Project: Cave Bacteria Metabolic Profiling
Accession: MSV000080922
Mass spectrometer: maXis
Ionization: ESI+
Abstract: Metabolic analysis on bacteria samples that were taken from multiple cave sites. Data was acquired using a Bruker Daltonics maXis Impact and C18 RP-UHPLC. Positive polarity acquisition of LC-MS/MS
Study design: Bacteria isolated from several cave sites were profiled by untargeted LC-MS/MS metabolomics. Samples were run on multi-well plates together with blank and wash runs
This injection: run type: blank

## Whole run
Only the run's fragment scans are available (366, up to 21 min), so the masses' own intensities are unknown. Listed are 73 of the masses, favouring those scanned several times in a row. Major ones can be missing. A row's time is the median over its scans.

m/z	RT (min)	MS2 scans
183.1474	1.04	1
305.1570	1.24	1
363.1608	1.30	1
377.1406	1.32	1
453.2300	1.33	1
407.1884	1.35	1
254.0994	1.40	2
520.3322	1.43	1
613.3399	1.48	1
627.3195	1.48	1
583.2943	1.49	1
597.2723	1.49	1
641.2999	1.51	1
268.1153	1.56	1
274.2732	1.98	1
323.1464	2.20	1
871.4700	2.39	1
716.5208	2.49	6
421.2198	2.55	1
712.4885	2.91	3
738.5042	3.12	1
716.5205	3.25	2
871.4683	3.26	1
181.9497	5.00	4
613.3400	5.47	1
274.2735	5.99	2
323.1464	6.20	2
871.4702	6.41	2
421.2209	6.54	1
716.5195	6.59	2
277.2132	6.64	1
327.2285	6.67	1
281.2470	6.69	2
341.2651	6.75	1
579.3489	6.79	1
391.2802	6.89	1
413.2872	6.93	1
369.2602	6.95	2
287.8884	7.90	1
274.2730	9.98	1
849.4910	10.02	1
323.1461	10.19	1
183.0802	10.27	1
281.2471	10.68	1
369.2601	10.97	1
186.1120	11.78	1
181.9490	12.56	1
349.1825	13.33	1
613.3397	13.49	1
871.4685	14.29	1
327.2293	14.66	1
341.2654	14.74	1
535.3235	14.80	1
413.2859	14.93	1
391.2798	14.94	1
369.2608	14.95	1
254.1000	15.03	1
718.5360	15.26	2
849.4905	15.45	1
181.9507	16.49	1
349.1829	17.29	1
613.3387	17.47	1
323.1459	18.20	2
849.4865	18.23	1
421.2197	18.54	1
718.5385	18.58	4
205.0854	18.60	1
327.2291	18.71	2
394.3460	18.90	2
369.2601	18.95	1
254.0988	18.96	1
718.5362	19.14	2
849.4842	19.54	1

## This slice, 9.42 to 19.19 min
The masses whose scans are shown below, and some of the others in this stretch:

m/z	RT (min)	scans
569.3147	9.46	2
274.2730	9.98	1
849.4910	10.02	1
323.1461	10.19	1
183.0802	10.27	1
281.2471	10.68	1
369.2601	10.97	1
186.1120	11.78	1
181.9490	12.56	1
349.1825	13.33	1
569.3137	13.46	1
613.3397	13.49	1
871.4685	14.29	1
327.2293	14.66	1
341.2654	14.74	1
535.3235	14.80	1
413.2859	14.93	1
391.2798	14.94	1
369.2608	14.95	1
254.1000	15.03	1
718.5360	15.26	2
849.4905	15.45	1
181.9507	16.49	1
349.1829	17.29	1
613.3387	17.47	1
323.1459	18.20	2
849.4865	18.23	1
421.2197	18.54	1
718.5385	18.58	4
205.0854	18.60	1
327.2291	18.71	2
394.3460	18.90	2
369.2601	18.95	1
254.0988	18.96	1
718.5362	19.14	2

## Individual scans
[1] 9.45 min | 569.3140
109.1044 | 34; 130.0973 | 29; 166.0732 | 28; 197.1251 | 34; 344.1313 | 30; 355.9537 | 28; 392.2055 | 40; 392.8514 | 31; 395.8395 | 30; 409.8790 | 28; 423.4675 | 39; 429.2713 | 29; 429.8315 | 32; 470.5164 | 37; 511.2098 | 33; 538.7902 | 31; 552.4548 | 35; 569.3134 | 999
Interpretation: Ion formula probably C24H50NaO13+. Another ion of the same compound would help confirm this.

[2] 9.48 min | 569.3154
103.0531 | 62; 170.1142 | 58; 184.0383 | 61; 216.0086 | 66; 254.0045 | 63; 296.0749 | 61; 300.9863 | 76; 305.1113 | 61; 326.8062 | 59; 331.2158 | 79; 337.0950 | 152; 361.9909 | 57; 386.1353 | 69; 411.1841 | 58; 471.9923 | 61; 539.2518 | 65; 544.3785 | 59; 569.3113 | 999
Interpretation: Ion formula probably C24H50NaO13+. Another ion of the same compound would help confirm this.

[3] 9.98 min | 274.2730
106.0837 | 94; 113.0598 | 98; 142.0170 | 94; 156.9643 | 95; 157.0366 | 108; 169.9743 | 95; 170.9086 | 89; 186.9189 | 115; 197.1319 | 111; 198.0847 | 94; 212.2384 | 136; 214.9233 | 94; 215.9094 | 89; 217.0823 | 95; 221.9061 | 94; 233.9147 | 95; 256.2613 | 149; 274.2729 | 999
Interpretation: Ion formula probably C16H36NO2+.

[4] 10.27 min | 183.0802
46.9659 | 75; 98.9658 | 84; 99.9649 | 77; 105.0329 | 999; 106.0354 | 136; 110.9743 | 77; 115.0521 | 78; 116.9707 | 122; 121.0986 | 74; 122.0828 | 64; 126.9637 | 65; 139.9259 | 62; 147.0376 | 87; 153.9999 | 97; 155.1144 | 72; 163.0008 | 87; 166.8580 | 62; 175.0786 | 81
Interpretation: Ion C13H11O+, likely [M+H]+ of C13H10O; structure open.
Possible structures for C13H10O [M+H]+ (probability):
  43% Benzophenone, O=C(c1ccccc1)c1ccccc1
  9% Atractylodin, CC=CC#CC#CC=Cc1ccco1
  48% other
Annotated peaks:
  105.0329 C7H5O+ (loss of C6H6)

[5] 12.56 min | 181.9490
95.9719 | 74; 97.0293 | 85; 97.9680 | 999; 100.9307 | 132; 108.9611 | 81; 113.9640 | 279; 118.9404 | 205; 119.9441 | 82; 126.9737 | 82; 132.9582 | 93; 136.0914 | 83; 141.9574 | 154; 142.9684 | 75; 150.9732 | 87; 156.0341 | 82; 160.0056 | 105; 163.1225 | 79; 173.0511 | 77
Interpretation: Formula: undetermined. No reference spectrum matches.

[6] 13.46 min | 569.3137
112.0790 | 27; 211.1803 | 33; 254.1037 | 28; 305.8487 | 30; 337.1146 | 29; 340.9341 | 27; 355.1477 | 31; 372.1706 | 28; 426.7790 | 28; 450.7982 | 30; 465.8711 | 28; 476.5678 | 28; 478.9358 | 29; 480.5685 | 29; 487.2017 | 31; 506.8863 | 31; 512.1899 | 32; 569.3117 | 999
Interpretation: Ion formula probably C24H50NaO13+. Another ion of the same compound would help confirm this.

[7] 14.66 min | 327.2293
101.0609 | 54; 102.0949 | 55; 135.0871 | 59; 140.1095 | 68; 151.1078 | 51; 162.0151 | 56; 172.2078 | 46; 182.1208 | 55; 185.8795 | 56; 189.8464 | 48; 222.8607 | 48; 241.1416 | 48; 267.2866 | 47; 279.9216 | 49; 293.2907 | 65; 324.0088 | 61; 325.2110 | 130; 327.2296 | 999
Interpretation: Ion formula C20H32NaO2+; adduct and structure open. Another ion of the same compound would help confirm this.

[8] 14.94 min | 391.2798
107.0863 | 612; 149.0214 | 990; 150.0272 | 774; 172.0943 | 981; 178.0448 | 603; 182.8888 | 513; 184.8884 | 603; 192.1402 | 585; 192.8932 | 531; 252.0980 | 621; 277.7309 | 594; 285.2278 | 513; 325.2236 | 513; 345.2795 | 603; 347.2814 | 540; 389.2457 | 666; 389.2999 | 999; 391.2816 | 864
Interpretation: Ion formula probably C24H39O4+. This scan alone may not settle the call. Some main peaks are unassigned, so the spectrum may be mixed.

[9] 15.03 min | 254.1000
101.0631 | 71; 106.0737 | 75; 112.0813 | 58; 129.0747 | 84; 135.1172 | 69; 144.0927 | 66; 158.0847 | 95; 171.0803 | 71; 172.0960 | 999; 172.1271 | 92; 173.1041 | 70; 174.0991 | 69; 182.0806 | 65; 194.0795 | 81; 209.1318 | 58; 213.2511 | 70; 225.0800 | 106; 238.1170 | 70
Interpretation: Formula candidates: C12H16NO5+ 0.12. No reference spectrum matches.

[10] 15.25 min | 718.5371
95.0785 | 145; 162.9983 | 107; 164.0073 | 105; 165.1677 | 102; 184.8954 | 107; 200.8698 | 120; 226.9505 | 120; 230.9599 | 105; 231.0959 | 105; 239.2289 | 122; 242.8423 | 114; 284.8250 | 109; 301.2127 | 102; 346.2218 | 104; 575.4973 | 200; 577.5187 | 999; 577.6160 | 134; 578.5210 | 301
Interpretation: Ion formula C39H77NO8P+; adduct and structure open.

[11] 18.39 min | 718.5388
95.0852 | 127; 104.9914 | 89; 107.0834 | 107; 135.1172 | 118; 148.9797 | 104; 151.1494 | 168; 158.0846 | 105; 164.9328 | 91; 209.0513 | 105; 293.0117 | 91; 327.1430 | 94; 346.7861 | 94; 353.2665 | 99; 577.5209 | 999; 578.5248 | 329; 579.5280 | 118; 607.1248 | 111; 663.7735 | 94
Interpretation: Level 3: PE 34:1 | C39H76NO8P | [M+H]+.
Annotated peaks:
  95.0852 C7H11+
  135.1172 C10H15+
  151.1494 C11H19+
  353.2665 C21H37O4+
  577.5209 C37H69O4+

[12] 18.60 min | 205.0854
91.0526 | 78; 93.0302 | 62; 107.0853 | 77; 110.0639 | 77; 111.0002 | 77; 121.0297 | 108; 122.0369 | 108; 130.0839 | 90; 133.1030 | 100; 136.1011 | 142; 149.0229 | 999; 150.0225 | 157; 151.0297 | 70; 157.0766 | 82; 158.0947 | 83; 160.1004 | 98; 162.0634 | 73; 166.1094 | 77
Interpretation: Ion C12H13O3+, likely [M+H]+ of C12H12O3; structure open.
Annotated peaks:
  91.0526 C7H7+
  107.0853 C8H11+ (loss of C4H2O3)
  121.0297 C7H5O2+ (loss of C5H8O)
  133.1030 C10H13+ (loss of C2O3)
  149.0229 C8H5O3+ (loss of C4H8)

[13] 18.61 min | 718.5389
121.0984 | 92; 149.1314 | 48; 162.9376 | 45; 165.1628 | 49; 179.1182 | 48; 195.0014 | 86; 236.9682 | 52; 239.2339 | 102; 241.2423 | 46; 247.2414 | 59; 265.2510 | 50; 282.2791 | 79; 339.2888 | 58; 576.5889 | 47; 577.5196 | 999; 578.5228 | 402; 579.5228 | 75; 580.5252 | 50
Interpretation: PE 34:1, C39H76NO8P, [M+H]+; phosphatidylethanolamine by its class-specific fragments.
Annotated peaks:
  149.1314 C11H17+
  165.1628 C12H21+
  247.2414 C18H31+
  265.2510 C18H33O+
  282.2791 C18H36NO+
  339.2888 C21H39O3+
  577.5196 C37H69O4+

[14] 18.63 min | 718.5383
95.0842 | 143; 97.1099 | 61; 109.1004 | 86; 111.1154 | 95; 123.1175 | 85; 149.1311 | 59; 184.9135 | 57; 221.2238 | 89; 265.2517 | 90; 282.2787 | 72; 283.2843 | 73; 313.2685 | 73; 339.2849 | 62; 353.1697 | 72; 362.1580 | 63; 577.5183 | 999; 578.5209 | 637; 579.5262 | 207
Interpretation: PE 34:1, C39H76NO8P, [M+H]+; phosphatidylethanolamine by its class-specific fragments.
Annotated peaks:
  95.0842 C7H11+
  109.1004 C8H13+
  111.1154 C8H15+
  123.1175 C9H15+
  149.1311 C11H17+
  265.2517 C18H33O+
  282.2787 C18H36NO+
  577.5183 C37H69O4+

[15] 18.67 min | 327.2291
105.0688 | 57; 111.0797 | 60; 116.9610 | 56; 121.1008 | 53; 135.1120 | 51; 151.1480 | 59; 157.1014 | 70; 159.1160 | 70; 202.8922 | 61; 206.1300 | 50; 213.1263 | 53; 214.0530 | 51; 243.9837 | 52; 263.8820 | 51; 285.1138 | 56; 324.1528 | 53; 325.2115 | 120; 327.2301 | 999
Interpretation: Ion formula C20H32NaO2+; adduct and structure open. Another ion of the same compound would help confirm this.

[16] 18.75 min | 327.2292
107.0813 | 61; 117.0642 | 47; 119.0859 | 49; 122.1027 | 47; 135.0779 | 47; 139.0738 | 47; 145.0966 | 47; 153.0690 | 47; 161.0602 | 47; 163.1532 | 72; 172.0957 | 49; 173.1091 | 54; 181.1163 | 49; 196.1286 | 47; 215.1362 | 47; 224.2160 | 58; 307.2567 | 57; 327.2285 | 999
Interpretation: Ion formula C20H32NaO2+; adduct and structure open. Another ion of the same compound would help confirm this.

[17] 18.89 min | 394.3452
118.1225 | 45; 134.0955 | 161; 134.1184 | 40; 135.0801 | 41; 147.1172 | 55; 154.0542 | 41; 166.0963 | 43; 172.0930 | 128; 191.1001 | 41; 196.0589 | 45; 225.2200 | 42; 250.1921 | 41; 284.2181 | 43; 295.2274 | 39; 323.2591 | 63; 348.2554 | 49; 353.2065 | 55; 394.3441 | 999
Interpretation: Ion formula probably C28H44N+. This scan alone may not settle the call.

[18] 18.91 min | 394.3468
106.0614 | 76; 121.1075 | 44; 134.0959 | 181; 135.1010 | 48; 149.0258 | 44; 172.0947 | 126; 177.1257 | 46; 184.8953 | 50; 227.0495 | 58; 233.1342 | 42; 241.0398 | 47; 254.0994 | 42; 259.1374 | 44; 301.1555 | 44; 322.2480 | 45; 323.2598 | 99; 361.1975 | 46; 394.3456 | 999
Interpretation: Ion formula C28H44N+; adduct and structure open. This scan alone may not settle the call.

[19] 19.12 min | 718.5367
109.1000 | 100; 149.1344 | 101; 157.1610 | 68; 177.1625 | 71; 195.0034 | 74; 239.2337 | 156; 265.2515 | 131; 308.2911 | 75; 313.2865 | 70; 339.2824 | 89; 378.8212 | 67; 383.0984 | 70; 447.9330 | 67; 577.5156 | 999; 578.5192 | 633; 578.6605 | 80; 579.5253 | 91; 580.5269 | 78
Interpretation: [M+H]+ of PE 34:1, C39H76NO8P (rule-based lipid annotation). Sum composition; the individual chains are not resolved.
Annotated peaks:
  109.1000 C8H13+
  149.1344 C11H17+
  177.1625 C13H21+
  195.0034 C5H8O6P+
  265.2515 C18H33O+
  313.2865 C23H37+
  577.5156 C37H69O4+

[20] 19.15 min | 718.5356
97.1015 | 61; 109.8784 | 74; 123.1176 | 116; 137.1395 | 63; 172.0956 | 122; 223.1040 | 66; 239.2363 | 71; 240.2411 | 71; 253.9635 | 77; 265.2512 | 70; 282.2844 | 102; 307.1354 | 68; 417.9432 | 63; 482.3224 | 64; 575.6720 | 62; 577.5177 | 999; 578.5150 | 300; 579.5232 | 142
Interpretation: [M+H]+ of PE 34:1, C39H76NO8P (rule-based lipid annotation).
Annotated peaks:
  97.1015 C7H13+
  123.1176 C9H15+
  172.0956 C8H14NO3+
  239.2363 C16H31O+
  265.2512 C18H33O+
  482.3224 C23H49NO7P+
  577.5177 C37H69O4+
  578.5150 C36H68NO4+

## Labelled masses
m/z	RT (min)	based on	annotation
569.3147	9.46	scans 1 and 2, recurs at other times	tentatively C24H50NaO13+ (perhaps background, or a peak's tail)
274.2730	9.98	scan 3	tentatively C16H36NO2+
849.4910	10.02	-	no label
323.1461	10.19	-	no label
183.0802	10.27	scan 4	probably C13H10O [M+H]+
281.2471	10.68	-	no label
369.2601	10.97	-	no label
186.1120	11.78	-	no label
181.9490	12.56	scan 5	no label
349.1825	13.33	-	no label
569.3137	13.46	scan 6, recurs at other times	tentatively C24H50NaO13+ (perhaps background, or a peak's tail)
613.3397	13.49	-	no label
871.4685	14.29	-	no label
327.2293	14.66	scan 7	probably C20H32NaO2+
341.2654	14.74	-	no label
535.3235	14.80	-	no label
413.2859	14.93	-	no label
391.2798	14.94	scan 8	tentatively C24H39O4+ (the spectrum may be mixed)
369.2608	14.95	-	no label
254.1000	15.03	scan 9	no label
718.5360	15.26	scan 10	probably C39H77NO8P+
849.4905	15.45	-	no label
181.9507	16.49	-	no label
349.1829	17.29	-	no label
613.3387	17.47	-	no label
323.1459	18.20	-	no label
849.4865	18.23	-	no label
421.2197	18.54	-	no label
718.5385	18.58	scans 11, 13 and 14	PE 34:1, C39H76NO8P [M+H]+
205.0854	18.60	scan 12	probably C12H12O3 [M+H]+
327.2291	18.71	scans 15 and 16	probably C20H32NaO2+
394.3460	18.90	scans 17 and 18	tentatively C28H44N+
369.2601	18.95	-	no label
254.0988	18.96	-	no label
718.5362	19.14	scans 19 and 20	PE 34:1, C39H76NO8P [M+H]+